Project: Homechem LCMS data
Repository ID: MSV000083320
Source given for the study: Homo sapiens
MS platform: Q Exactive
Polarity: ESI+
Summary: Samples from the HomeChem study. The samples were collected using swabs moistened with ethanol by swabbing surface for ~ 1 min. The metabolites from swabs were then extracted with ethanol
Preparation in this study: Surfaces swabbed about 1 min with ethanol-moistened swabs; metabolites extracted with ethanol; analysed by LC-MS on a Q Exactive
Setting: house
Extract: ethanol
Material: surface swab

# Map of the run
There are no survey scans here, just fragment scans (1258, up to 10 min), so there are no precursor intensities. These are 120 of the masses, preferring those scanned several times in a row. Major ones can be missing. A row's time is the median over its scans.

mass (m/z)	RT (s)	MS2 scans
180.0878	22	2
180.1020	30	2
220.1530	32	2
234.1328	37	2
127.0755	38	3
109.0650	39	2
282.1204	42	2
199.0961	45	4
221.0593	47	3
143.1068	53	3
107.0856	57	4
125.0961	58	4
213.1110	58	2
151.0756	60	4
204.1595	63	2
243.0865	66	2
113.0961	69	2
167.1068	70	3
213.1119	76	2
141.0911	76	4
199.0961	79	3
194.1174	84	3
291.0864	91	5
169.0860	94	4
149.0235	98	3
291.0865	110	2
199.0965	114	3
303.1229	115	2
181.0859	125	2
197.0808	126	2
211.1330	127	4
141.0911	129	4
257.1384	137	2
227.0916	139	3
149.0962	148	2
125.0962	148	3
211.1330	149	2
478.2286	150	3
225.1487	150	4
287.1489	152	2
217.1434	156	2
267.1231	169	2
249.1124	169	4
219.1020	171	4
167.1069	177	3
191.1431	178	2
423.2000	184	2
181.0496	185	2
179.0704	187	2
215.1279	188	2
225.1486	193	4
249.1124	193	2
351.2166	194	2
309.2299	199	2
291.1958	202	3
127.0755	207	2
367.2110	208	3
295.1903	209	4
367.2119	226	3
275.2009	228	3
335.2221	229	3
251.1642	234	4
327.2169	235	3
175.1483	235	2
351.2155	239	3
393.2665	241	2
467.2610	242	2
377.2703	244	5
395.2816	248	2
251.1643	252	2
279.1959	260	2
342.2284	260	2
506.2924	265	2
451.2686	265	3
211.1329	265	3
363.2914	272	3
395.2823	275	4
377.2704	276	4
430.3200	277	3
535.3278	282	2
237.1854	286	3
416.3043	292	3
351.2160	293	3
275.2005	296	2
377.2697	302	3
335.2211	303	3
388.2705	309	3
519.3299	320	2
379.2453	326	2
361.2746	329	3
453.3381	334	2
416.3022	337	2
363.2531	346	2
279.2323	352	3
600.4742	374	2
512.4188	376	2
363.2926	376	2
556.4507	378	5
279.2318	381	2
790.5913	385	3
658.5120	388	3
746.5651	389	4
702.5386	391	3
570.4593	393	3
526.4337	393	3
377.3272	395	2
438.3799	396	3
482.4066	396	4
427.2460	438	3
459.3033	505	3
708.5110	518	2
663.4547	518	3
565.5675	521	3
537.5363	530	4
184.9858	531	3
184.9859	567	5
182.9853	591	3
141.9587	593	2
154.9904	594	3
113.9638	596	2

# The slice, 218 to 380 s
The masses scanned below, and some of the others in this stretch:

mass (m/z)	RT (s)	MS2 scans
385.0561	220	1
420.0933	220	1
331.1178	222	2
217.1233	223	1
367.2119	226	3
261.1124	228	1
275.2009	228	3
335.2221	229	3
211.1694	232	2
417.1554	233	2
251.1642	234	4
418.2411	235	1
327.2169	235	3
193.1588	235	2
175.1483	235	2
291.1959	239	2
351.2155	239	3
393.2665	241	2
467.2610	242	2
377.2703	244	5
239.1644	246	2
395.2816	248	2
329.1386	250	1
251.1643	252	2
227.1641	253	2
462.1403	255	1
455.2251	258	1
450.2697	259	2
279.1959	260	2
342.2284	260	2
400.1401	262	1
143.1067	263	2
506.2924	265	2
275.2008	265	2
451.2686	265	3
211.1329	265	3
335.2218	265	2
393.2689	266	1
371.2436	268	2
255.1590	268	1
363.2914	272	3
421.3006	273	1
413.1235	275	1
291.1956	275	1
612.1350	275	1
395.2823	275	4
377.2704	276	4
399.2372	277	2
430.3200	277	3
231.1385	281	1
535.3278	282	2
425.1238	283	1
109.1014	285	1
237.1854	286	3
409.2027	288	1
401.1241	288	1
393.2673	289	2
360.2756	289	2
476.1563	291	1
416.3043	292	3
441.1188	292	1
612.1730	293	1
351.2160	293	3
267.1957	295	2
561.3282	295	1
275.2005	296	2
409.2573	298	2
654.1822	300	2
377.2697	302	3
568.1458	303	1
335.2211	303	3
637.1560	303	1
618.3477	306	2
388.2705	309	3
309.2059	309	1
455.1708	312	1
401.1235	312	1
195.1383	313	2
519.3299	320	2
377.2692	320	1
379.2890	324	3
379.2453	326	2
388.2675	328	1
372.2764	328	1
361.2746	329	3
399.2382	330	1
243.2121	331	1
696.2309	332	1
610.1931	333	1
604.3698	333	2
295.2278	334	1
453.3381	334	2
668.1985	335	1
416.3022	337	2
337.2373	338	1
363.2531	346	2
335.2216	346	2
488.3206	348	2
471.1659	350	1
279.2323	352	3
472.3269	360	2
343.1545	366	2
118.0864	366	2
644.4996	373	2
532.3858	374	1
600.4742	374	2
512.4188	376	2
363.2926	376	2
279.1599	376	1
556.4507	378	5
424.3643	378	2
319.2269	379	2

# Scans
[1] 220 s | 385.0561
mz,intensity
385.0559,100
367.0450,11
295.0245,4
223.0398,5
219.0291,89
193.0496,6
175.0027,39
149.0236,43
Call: Likely formula C19H12O9 ([M+H]+, ion C19H13O9+).
Chance of each structure for C19H12O9 [M+H]+:
O=C(O)c1ccc(C(=O)OCCOC(=O)c2ccc3c(c2)C(=O)OC3=O)cc1 0.34
something else 0.66
Annotated peaks:
149.0236 C8H5O3+
219.0291 C11H7O5+ (C8H6O4 lost)
367.0450 C19H11O8+ (H2O lost)
385.0559 C19H13O9+ precursor

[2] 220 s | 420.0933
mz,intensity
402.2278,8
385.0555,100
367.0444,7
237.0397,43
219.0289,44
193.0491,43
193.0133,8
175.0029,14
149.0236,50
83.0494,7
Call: Best formula C19H14O10 as [M+NH4]+; not identified further.
Annotated peaks:
83.0494 C5H7O+
149.0236 C8H5O3+
193.0133 C9H5O5+
193.0491 C10H9O4+
219.0289 C11H7O5+
237.0397 C11H9O6+ (C8H9NO4 lost)
367.0444 C19H11O8+ (2 H2O + NH3 lost)
385.0555 C19H13O9+ (H2O + NH3 lost)

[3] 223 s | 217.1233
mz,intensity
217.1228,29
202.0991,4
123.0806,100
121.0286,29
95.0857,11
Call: Ion formula C14H17O2+; adduct and structure open.
Annotated peaks:
95.0857 C7H11+ (C7H6O2 lost)
121.0286 C7H5O2+ (C7H12 lost)
217.1228 C14H17O2+ precursor

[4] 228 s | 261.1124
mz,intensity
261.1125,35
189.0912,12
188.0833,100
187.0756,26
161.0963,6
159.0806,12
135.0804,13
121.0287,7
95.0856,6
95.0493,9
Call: Ion formula C15H17O4+; adduct and structure open.
Annotated peaks:
95.0493 C6H7O+ (C9H10O3 lost)
95.0856 C7H11+ (C8H6O4 lost)
121.0287 C7H5O2+ (C8H12O2 lost)
159.0806 C11H11O+ (C4H6O3 lost)
161.0963 C11H13O+ (C4H4O3 lost)
187.0756 C12H11O2+ (C3H6O2 lost)
188.0833 C12H12O2+•
189.0912 C12H13O2+ (C3H4O2 lost)
261.1125 C15H17O4+ precursor

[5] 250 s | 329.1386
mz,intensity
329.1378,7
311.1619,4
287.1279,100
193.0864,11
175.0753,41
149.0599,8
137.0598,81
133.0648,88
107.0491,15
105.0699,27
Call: Ion formula C19H21O5+; adduct and structure open.
Annotated peaks:
105.0699 C8H9+
107.0491 C7H7O+
133.0648 C9H9O+ (C10H12O4 lost)
137.0598 C8H9O2+ (C11H12O3 lost)
149.0599 C9H9O2+ (C10H12O3 lost)
175.0753 C11H11O2+ (C8H10O3 lost)
193.0864 C11H13O3+ (C8H8O2 lost)
287.1279 C17H19O4+ (C2H2O lost)
329.1378 C19H21O5+ precursor

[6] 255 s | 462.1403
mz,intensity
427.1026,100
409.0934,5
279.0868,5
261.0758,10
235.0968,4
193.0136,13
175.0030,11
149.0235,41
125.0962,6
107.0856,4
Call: Likely formula C22H20O10 ([M+NH4]+, ion C22H24NO10+).
Annotated peaks:
107.0856 C8H11+
125.0962 C8H13O+
149.0235 C8H5O3+
193.0136 C9H5O5+
235.0968 C13H15O4+
261.0758 C14H13O5+
279.0868 C14H15O6+ (C8H9NO4 lost)
409.0934 C22H17O8+ (2 H2O + NH3 lost)
427.1026 C22H19O9+ (H2O + NH3 lost)

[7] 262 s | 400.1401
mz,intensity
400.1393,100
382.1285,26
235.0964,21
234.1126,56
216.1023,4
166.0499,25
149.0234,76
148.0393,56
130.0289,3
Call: Likely formula C21H21NO7 ([M+H]+, ion C21H22NO7+).
Annotated peaks:
148.0393 C8H6NO2+
149.0234 C8H5O3+
166.0499 C8H8NO3+
216.1023 C13H14NO2+ (C8H8O5 lost)
234.1126 C13H16NO3+ (C8H6O4 lost)
235.0964 C13H15O4+ (C8H7NO3 lost)
382.1285 C21H20NO6+ (H2O lost)
400.1393 C21H22NO7+ precursor

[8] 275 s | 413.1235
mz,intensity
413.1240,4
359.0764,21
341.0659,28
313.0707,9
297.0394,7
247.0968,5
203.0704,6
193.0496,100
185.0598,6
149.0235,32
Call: Ion formula probably C22H21O8+.
Annotated peaks:
149.0235 C8H5O3+
185.0598 C12H9O2+
193.0496 C10H9O4+
203.0704 C12H11O3+
247.0968 C14H15O4+ (C8H6O4 lost)
297.0394 C16H9O6+ (C6H12O2 lost)
313.0707 C17H13O6+ (C5H8O2 lost)
341.0659 C18H13O7+ (C4H8O lost)
359.0764 C18H15O8+ (C4H6 lost)
413.1240 C22H21O8+ precursor

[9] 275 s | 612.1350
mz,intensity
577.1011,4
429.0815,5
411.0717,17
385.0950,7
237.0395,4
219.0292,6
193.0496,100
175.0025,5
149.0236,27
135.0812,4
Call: Ion formula probably C29H26NO14+.
Annotated peaks:
149.0236 C8H5O3+
193.0496 C10H9O4+
219.0292 C11H7O5+
411.0717 C21H15O9+
429.0815 C21H17O10+ (C8H9NO4 lost)

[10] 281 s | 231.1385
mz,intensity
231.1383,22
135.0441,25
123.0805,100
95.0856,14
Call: Ion formula C15H19O2+; adduct and structure open.
Annotated peaks:
95.0856 C7H11+ (C8H8O2 lost)
135.0441 C8H7O2+ (C7H12 lost)
231.1383 C15H19O2+ precursor

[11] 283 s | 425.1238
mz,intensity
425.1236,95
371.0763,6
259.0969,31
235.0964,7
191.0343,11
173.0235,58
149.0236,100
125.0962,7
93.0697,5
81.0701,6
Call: Ion formula probably C23H21O8+.
Annotated peaks:
81.0701 C6H9+
93.0697 C7H9+
125.0962 C8H13O+
149.0236 C8H5O3+
191.0343 C10H7O4+
235.0964 C13H15O4+ (C10H6O4 lost)
259.0969 C15H15O4+ (C8H6O4 lost)
371.0763 C19H15O8+ (C4H6 lost)
425.1236 C23H21O8+ precursor

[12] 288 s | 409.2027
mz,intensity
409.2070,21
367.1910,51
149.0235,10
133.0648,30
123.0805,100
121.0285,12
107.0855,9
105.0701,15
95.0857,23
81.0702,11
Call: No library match. Candidate ion formulas, none certain: C25H29O5+ 0.19. Neutral losses: C2H2O to 367.1910. Fragments with one fitting formula: 107.0855 C8H11+, 105.0701 C8H9+, 95.0857 C7H11+, 81.0702 C6H9+.

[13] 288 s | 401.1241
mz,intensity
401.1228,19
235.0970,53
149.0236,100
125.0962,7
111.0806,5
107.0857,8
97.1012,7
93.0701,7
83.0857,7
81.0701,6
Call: Likely formula C21H20O8 ([M+H]+, ion C21H21O8+).
Annotated peaks:
81.0701 C6H9+
83.0857 C6H11+
93.0701 C7H9+
97.1012 C7H13+
107.0857 C8H11+
111.0806 C7H11O+
125.0962 C8H13O+
149.0236 C8H5O3+
235.0970 C13H15O4+ (C8H6O4 lost)
401.1228 C21H21O8+ precursor

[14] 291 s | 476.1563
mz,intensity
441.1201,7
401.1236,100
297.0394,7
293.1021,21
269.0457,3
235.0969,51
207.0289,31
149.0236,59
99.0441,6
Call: Likely formula C23H22O10 ([M+NH4]+, ion C23H26NO10+).
Annotated peaks:
99.0441 C5H7O2+
149.0236 C8H5O3+
207.0289 C10H7O5+
235.0969 C13H15O4+
293.1021 C15H17O6+ (C8H9NO4 lost)
297.0394 C16H9O6+ (C7H17NO4 lost)
401.1236 C21H21O8+ (C2H5NO2 lost)
441.1201 C23H21O9+ (H2O + NH3 lost)

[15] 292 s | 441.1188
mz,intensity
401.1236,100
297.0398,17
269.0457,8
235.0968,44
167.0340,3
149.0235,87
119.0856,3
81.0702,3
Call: Appears at about the same time as scan 14, and the two masses fit one molecule, C23H22O10, as [M+NH4]+ there and [M+H-H2O]+ here. From this scan alone: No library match. Candidate ion formulas, none certain: C23H21O9+ 0.86. If C23H21O9+: fragment formulas: 297.0398 C16H9O6+, 269.0457 C15H9O5+, 235.0968 C13H15O4+, 149.0235 C8H5O3+.

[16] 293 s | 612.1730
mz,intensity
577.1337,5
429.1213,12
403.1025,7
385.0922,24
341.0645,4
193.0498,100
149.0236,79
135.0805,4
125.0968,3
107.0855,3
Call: Likely formula C30H26O13 ([M+NH4]+, ion C30H30NO13+).
Chance of each structure for C30H26O13 [M+NH4]+:
O=C(O)c1ccc(C(=O)OCCOC(=O)c2ccc(C(=O)OCCOC(=O)c3ccc(C(=O)OCCO)cc3)cc2)cc1 0.25
something else 0.75
Annotated peaks:
149.0236 C8H5O3+
193.0498 C10H9O4+
385.0922 C20H17O8+
403.1025 C20H19O9+
429.1213 C25H19NO6+•
577.1337 C30H25O12+ (H2O + NH3 lost)

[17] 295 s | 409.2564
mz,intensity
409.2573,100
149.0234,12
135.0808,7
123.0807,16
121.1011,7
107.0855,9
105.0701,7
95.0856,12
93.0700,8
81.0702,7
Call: Ion formula C21H38NaO6+; adduct and structure open. This ion alone may not settle the call.
Annotated peaks:
81.0702 C6H9+
93.0700 C7H9+
95.0856 C7H11+
105.0701 C8H9+
107.0855 C8H11+
149.0234 C8H5O3+
409.2573 C21H38NaO6+ precursor

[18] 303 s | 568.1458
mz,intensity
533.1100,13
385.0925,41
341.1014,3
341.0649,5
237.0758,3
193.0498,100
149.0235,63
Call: Tentatively O=C(O)c1ccc(C(=O)OCCOC(=O)c2ccc(C(=O)OCCOC(=O)c3ccc(C(=O)O)cc3)cc2)cc1 or a related isomer (C28H22O12, [M+NH4]+).
Chance of each structure for C28H22O12 [M+NH4]+:
O=C(O)c1ccc(C(=O)OCCOC(=O)c2ccc(C(=O)OCCOC(=O)c3ccc(C(=O)O)cc3)cc2)cc1 0.35
O=C(O)c1ccccc1C(=O)OCCOC(=O)c1ccccc1C(=O)OCCOC(=O)c1ccccc1C(=O)O (in silico) 0.04
something else 0.61
Annotated peaks:
149.0235 C8H5O3+
193.0498 C10H9O4+
341.0649 C18H13O7+
385.0925 C20H17O8+ (C8H9NO4 lost)
533.1100 C28H21O11+ (H2O + NH3 lost)

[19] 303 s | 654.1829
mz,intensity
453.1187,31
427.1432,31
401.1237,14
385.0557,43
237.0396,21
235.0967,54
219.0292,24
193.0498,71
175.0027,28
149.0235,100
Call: Ion formula C32H32NO14+; adduct and structure open.
Annotated peaks:
149.0235 C8H5O3+
193.0498 C10H9O4+
219.0292 C11H7O5+
235.0967 C13H15O4+
237.0396 C11H9O6+
385.0557 C19H13O9+
401.1237 C21H21O8+
427.1432 C26H21NO5+•
453.1187 C24H21O9+

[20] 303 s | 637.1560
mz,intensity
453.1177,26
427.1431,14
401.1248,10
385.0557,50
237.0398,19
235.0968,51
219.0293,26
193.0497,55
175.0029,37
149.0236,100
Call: Ion formula probably C32H29O14+.
Annotated peaks:
149.0236 C8H5O3+
193.0497 C10H9O4+
219.0293 C11H7O5+
235.0968 C13H15O4+
237.0398 C11H9O6+
385.0557 C19H13O9+
401.1248 C21H21O8+
453.1177 C24H21O9+ (C8H8O5 lost)

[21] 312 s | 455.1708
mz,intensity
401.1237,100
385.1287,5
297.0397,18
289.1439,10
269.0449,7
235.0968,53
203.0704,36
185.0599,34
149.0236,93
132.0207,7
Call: Likely formula C25H26O8 ([M+H]+, ion C25H27O8+).
Chance of each structure for C25H26O8 [M+H]+:
O=C1OCCCCCOC(=O)c2ccc(cc2)C(=O)OCCCCOC(=O)c2ccc1cc2 (in silico) 0.16
something else 0.84
Annotated peaks:
149.0236 C8H5O3+
185.0599 C12H9O2+
203.0704 C12H11O3+
235.0968 C13H15O4+
269.0449 C15H9O5+ (C10H18O3 lost)
289.1439 C17H21O4+ (C8H6O4 lost)
297.0397 C16H9O6+ (C9H18O2 lost)
385.1287 C21H21O7+ (C4H6O lost)
401.1237 C21H21O8+ (C4H6 lost)

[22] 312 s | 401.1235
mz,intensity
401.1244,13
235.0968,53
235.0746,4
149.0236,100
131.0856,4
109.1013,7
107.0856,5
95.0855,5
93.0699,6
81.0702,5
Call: Ion formula probably C21H21O8+.
Annotated peaks:
81.0702 C6H9+
93.0699 C7H9+
95.0855 C7H11+
107.0856 C8H11+
109.1013 C8H13+
131.0856 C10H11+
149.0236 C8H5O3+
235.0968 C13H15O4+ (C8H6O4 lost)
401.1244 C21H21O8+ precursor

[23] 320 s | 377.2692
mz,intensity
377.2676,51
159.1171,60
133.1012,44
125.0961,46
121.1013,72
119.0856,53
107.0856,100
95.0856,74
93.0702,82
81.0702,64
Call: Level 3: related to the [M+H-2H2O]+ ion of a known compound, CC1CCC2(CO)C(C(=O)O)=CCCC2C1(C)CCC(CO)CCO, with +C3H6O (+58.0419 Da). That gives C23H37O4+. The link is tentative.
Annotated peaks:
81.0702 C6H9+
93.0702 C7H9+
95.0856 C7H11+
107.0856 C8H11+
119.0856 C9H11+
125.0961 C8H13O+
133.1012 C10H13+
159.1171 C12H15+
377.2676 C23H37O4+ precursor

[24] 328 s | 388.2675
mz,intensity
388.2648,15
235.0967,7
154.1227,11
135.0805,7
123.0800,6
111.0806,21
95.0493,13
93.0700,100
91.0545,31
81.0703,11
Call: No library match. Candidate ion formulas, none certain: C24H38NOS+ 0.34; C18H39NNaO6+ 0.28. Fragments with one fitting formula: 154.1227 C9H16NO+, 111.0806 C7H11O+, 95.0493 C6H7O+, 93.0700 C7H9+, 91.0545 C7H7+, 81.0703 C6H9+. Commonly read as 91.0545 (benzyl or tropylium), though other structures fit.

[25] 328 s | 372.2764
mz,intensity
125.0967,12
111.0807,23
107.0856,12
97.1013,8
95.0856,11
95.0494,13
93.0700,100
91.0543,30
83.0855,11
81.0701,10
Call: Ion formula probably C20H38NO5+. A better scan would help confirm this.
Annotated peaks:
81.0701 C6H9+
83.0855 C6H11+
91.0543 C7H7+
93.0700 C7H9+
95.0494 C6H7O+
95.0856 C7H11+
97.1013 C7H13+
107.0856 C8H11+
111.0807 C7H11O+
125.0967 C8H13O+

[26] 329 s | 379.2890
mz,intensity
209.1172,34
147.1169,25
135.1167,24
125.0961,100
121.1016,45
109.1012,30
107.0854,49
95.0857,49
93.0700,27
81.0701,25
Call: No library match. Candidate ion formulas, none certain: C20H43O4S+ 0.59. If right, neutral C20H42O4S, [M+H]+. If C20H43O4S+: peaks explained: 147.1169 C11H15+, 135.1167 C10H15+, 125.0961 C8H13O+, 109.1012 C8H13+, 107.0854 C8H11+, 95.0857 C7H11+, 93.0700 C7H9+, 81.0701 C6H9+.

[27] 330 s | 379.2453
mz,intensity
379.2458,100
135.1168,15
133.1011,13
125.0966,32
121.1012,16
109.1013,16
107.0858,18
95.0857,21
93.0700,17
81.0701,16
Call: Ion formula probably C20H36NaO5+. This ion alone may not settle the call.
Annotated peaks:
81.0701 C6H9+
93.0700 C7H9+
95.0857 C7H11+
107.0858 C8H11+
109.1013 C8H13+
125.0966 C8H13O+
133.1011 C10H13+
135.1168 C10H15+
379.2458 C20H36NaO5+ precursor

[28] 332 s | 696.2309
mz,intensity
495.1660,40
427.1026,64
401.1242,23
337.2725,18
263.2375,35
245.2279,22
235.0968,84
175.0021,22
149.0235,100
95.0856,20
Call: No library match. No formula scored well. Fragments with one fitting formula: 95.0856 C7H11+.

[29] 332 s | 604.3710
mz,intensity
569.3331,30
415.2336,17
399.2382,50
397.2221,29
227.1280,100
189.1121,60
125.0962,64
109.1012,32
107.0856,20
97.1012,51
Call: Ion formula probably C30H54NO11+.
Annotated peaks:
97.1012 C7H13+
107.0856 C8H11+
109.1012 C8H13+
125.0962 C8H13O+
189.1121 C9H17O4+
227.1280 C12H19O4+
397.2221 C21H33O7+
399.2382 C21H35O7+
415.2336 C21H35O8+ (C9H19NO3 lost)
569.3331 C30H49O10+ (H2O + NH3 lost)

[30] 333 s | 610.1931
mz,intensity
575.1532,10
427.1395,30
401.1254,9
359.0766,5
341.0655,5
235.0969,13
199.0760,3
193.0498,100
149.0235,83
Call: Likely formula C31H28O12 ([M+NH4]+, ion C31H32NO12+).
Annotated peaks:
149.0235 C8H5O3+
193.0498 C10H9O4+
235.0969 C13H15O4+
341.0655 C18H13O7+
359.0766 C18H15O8+
427.1395 C23H23O8+ (C8H9NO4 lost)
575.1532 C31H27O11+ (H2O + NH3 lost)

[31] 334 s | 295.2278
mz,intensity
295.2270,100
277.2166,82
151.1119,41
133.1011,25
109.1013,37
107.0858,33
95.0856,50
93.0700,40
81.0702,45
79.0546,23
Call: Likely formula C18H30O3 ([M+H]+, ion C18H31O3+).
Annotated peaks:
79.0546 C6H7+
81.0702 C6H9+
93.0700 C7H9+
95.0856 C7H11+
107.0858 C8H11+ (C10H20O3 lost)
109.1013 C8H13+ (C10H18O3 lost)
133.1011 C10H13+ (C8H18O3 lost)
151.1119 C10H15O+ (C8H16O2 lost)
277.2166 C18H29O2+ (H2O lost)
295.2270 C18H31O3+ precursor

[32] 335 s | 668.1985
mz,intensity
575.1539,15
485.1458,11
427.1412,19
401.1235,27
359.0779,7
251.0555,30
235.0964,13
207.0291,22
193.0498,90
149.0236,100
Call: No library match. Candidate ion formulas, none certain: C33H34NO14+ 0.61. If C33H34NO14+: fragment formulas: 575.1539 C31H27O11+, 485.1458 C25H25O10+, 401.1235 C21H21O8+, 359.0779 C18H15O8+, 251.0555 C12H11O6+, 235.0964 C13H15O4+, 207.0291 C10H7O5+, 193.0498 C10H9O4+, 149.0236 C8H5O3+.

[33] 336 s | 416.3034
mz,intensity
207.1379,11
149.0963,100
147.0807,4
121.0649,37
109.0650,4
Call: Ion formula probably C22H42NO6+.
Annotated peaks:
121.0649 C8H9O+
147.0807 C10H11O+
149.0963 C10H13O+
207.1379 C13H19O2+

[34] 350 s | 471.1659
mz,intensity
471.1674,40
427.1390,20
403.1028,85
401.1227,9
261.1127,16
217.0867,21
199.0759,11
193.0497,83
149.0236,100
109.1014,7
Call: Likely formula C25H26O9 ([M+H]+, ion C25H27O9+).
Annotated peaks:
109.1014 C8H13+
149.0236 C8H5O3+
193.0497 C10H9O4+
199.0759 C13H11O2+
217.0867 C13H13O3+
261.1127 C15H17O4+
401.1227 C21H21O8+ (C4H6O lost)
403.1028 C20H19O9+ (C5H8 lost)
427.1390 C23H23O8+ (C2H4O lost)
471.1674 C25H27O9+ precursor

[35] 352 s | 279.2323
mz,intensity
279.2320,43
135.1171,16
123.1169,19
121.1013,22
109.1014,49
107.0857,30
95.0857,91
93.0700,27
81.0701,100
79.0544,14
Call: Probably FA 18:3, C18H30O2, as [M+H]+.
Annotated peaks:
79.0544 C6H7+
81.0701 C6H9+ (C12H22O2 lost)
93.0700 C7H9+ (C11H22O2 lost)
95.0857 C7H11+ (C11H20O2 lost)
107.0857 C8H11+ (C10H20O2 lost)
109.1014 C8H13+ (C10H18O2 lost)
123.1169 C9H15+ (C9H16O2 lost)
135.1171 C10H15+ (C8H16O2 lost)
279.2320 C18H31O2+ precursor

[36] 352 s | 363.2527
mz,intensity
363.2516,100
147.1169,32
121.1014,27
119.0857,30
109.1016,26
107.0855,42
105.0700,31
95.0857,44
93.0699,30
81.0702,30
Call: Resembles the [M+H]+ spectrum of 6-Oxocativic acid (CC1=CC(=O)C2C(C)(C)CCCC2(C)C1CCC(C)CC(=O)O, m/z 321.2424); the precursor differs by +C2H2O. Likely C22H34O4, observed as [M+H]+. The formula is firmer than the structure.
Annotated peaks:
81.0702 C6H9+
93.0699 C7H9+
95.0857 C7H11+
105.0700 C8H9+
107.0855 C8H11+
109.1016 C8H13+
119.0857 C9H11+
147.1169 C11H15+
363.2516 C22H35O4+ precursor

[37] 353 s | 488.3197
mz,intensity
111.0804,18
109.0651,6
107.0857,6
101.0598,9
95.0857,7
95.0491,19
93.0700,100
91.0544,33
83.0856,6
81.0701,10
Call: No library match. Candidate ion formulas, none certain: C29H46NO3S+ 0.46; C23H47NNaO8+ 0.41. Fragments with one fitting formula: 111.0804 C7H11O+, 109.0651 C7H9O+, 107.0857 C8H11+, 101.0598 C5H9O2+, 95.0857 C7H11+, 95.0491 C6H7O+, 93.0700 C7H9+, 91.0544 C7H7+, 83.0856 C6H11+, 81.0701 C6H9+. Commonly read as 91.0544 (benzyl or tropylium), though other structures fit.

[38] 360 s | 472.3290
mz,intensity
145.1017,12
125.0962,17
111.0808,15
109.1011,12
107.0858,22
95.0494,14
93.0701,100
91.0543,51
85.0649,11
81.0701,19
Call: Ion formula probably C25H46NO7+.
Annotated peaks:
81.0701 C6H9+
85.0649 C5H9O+
91.0543 C7H7+
93.0701 C7H9+
95.0494 C6H7O+
107.0858 C8H11+
109.1011 C8H13+
111.0808 C7H11O+
125.0962 C8H13O+
145.1017 C11H13+

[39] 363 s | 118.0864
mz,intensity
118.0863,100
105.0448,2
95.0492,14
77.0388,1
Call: Ion formula probably C5H12NO2+.

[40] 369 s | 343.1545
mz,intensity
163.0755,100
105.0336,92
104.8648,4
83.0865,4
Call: Tentatively Di(propylene glycol) dibenzoate, CC(COCC(C)OC(=O)c1ccccc1)OC(=O)c1ccccc1 (C20H22O5, [M+H]+).
Chance of each structure for C20H22O5 [M+H]+:
Di(propylene glycol) dibenzoate, CC(COCC(C)OC(=O)c1ccccc1)OC(=O)c1ccccc1 0.55
3-(3-benzoyloxypropoxy)propyl benzoate, O=C(OCCCOCCCOC(=O)c1ccccc1)c1ccccc1 0.21
2-(2-benzoyloxypropoxy)propyl benzoate, CC(COC(=O)c1ccccc1)OCC(C)OC(=O)c1ccccc1 0.12
3-(2-benzoyloxypropoxy)propyl benzoate, CC(COCCCOC(=O)c1ccccc1)OC(=O)c1ccccc1 0.07
something else 0.05
Annotated peaks:
83.0865 C6H11+
105.0336 C7H5O+
163.0755 C10H11O2+ (C10H12O3 lost)

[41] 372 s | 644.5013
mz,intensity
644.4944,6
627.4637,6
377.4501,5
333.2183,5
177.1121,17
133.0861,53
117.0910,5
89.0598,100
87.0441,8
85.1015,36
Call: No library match. No formula scored well. Fragments with one fitting formula: 133.0861 C6H13O3+, 117.0910 C6H13O2+, 89.0598 C4H9O2+, 87.0441 C4H7O2+, 85.1015 C6H13+. Commonly read as 133.0861 (polyethylene glycol unit), 89.0598 (polyethylene glycol unit), though other structures fit.

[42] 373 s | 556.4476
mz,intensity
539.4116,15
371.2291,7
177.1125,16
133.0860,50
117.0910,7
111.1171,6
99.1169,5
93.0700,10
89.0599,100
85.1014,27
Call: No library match. No formula scored well. Fragments with one fitting formula: 133.0860 C6H13O3+, 117.0910 C6H13O2+, 111.1171 C8H15+, 99.1169 C7H15+, 93.0700 C7H9+, 89.0599 C4H9O2+, 85.1014 C6H13+. Commonly read as 133.0860 (polyethylene glycol unit), 89.0599 (polyethylene glycol unit), though other structures fit.

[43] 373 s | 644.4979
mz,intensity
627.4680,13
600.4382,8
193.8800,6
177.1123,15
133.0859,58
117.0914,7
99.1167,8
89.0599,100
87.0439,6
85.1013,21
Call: Tentatively CCCCCCCCCCCCOCCOCCOCCOCCOCCOCCOCCOCCOCCOCCO or a related isomer (C32H66O11, [M+NH4]+).
Annotated peaks:
85.1013 C6H13+
87.0439 C4H7O2+
89.0599 C4H9O2+
99.1167 C7H15+
117.0914 C6H13O2+
133.0859 C6H13O3+
177.1123 C8H17O4+
627.4680 C32H67O11+ (NH3 lost)

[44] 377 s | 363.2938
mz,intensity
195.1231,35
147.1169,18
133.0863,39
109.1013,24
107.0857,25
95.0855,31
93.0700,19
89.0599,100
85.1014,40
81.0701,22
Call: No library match. No formula scored well. Fragments with one fitting formula: 147.1169 C11H15+, 133.0863 C6H13O3+, 109.1013 C8H13+, 107.0857 C8H11+, 95.0855 C7H11+, 93.0700 C7H9+, 89.0599 C4H9O2+, 85.1014 C6H13+, 81.0701 C6H9+. Commonly read as 133.0863 (polyethylene glycol unit), 89.0599 (polyethylene glycol unit), though other structures fit.

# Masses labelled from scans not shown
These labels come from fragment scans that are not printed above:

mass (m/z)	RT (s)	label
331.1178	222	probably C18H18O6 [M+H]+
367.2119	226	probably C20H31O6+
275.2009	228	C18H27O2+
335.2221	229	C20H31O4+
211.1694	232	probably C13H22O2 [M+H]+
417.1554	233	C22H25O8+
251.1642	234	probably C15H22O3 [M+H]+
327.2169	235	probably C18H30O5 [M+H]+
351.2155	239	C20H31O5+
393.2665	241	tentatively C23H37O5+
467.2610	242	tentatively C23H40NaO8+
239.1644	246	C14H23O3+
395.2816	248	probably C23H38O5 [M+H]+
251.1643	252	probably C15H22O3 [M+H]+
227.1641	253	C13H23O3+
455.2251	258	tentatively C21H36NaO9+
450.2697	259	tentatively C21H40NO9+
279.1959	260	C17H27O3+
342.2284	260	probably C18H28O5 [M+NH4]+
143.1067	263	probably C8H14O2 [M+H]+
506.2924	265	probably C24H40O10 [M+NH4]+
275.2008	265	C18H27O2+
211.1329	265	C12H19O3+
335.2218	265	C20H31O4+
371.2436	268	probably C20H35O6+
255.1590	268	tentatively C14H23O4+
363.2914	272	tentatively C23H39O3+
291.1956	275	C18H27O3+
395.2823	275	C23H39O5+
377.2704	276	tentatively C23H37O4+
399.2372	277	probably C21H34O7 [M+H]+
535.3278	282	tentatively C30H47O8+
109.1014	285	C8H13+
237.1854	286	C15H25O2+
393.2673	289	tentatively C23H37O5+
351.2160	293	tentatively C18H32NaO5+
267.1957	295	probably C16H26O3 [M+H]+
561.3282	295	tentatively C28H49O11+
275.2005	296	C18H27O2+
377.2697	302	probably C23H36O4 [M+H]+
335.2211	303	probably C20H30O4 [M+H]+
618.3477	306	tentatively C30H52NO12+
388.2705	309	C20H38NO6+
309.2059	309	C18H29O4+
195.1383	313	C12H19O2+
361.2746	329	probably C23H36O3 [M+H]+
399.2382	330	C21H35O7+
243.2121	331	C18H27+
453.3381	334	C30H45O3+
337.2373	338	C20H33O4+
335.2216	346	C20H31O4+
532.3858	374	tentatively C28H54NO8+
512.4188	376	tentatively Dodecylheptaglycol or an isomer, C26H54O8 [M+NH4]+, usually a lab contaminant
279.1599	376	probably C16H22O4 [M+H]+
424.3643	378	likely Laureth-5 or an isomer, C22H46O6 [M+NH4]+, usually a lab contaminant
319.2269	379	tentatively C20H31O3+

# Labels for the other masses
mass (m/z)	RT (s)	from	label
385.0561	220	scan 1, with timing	probably [M+H-H2O]+ of the molecule that gives 420.0933 (C19H14O10)
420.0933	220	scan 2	probably C19H14O10 [M+NH4]+
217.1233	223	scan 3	C14H17O2+
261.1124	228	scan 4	C15H17O4+
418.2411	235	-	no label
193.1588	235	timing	probably [M+H-H2O]+ of the molecule that gives 211.1694 (C13H22O2)
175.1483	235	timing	probably [M+H-2H2O]+ of the molecule that gives 211.1694 (C13H22O2)
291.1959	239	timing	probably [M+H-2H2O]+ of the molecule that gives 327.2169 (C18H30O5)
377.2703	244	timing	probably [M+H-H2O]+ of the molecule that gives 395.2816 (C23H38O5)
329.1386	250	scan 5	C19H21O5+
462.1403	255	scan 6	probably C22H20O10 [M+NH4]+
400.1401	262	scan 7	probably C21H21NO7 [M+H]+
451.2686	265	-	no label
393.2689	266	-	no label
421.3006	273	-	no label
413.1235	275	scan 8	tentatively C22H21O8+
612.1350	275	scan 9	tentatively C29H26NO14+
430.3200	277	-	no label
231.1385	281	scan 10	C15H19O2+
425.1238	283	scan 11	tentatively C23H21O8+
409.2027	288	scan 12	no label
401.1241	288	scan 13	probably C21H20O8 [M+H]+
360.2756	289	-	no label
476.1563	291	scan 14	probably C23H22O10 [M+NH4]+
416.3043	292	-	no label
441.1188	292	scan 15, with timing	probably [M+H-H2O]+ of the molecule that gives 476.1563 (C23H22O10)
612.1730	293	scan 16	probably C30H26O13 [M+NH4]+
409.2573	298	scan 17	probably C21H38NaO6+
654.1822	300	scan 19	C32H32NO14+
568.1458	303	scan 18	tentatively O=C(O)c1ccc(C(=O)OCCOC(=O)c2ccc(C(=O)OCCOC(=O)c3ccc(C(=O)O)cc3)cc2)cc1 or an isomer, C28H22O12 [M+NH4]+, usually a lab contaminant
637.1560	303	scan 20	tentatively C32H29O14+
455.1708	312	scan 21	probably C25H26O8 [M+H]+
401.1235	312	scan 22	tentatively C21H21O8+
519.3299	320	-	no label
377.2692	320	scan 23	C23H37O4+
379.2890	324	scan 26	no label
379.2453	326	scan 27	tentatively C20H36NaO5+
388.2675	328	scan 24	no label
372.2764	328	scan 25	tentatively C20H38NO5+
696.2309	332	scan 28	no label
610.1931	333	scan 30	probably C31H28O12 [M+NH4]+
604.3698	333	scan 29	tentatively C30H54NO11+
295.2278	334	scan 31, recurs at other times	probably C18H30O3 [M+H]+ (perhaps background, or a peak's tail)
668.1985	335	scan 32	no label
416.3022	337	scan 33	tentatively C22H42NO6+
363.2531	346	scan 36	probably C22H34O4 [M+H]+
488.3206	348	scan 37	no label
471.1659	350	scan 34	probably C25H26O9 [M+H]+
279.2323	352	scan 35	likely FA 18:3, C18H30O2 [M+H]+
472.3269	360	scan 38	tentatively C25H46NO7+
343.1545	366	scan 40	tentatively Di(propylene glycol) dibenzoate, C20H22O5 [M+H]+, usually a lab contaminant
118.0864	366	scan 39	tentatively C5H12NO2+
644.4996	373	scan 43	tentatively CCCCCCCCCCCCOCCOCCOCCOCCOCCOCCOCCOCCOCCOCCO or an isomer, C32H66O11 [M+NH4]+, usually a lab contaminant
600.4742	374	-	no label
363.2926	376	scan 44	no label
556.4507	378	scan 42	no label

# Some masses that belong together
- At 220 s, 2 masses probably come from one molecule, C19H14O10: 420.0933 [M+NH4]+ and 385.0561 [M+H-H2O]+.
- At 232 s, 3 masses probably come from one molecule, C13H22O2: 211.1694 [M+H]+, 193.1588 [M+H-H2O]+ and 175.1483 [M+H-2H2O]+.
- At 235 s, 2 masses probably come from one molecule, C18H30O5: 327.2169 [M+H]+ and 291.1959 [M+H-2H2O]+.
- At 248 s, 2 masses probably come from one molecule, C23H38O5: 395.2816 [M+H]+ and 377.2703 [M+H-H2O]+.
- At 291 s, 2 masses probably come from one molecule, C23H22O10: 476.1563 [M+NH4]+ and 441.1188 [M+H-H2O]+.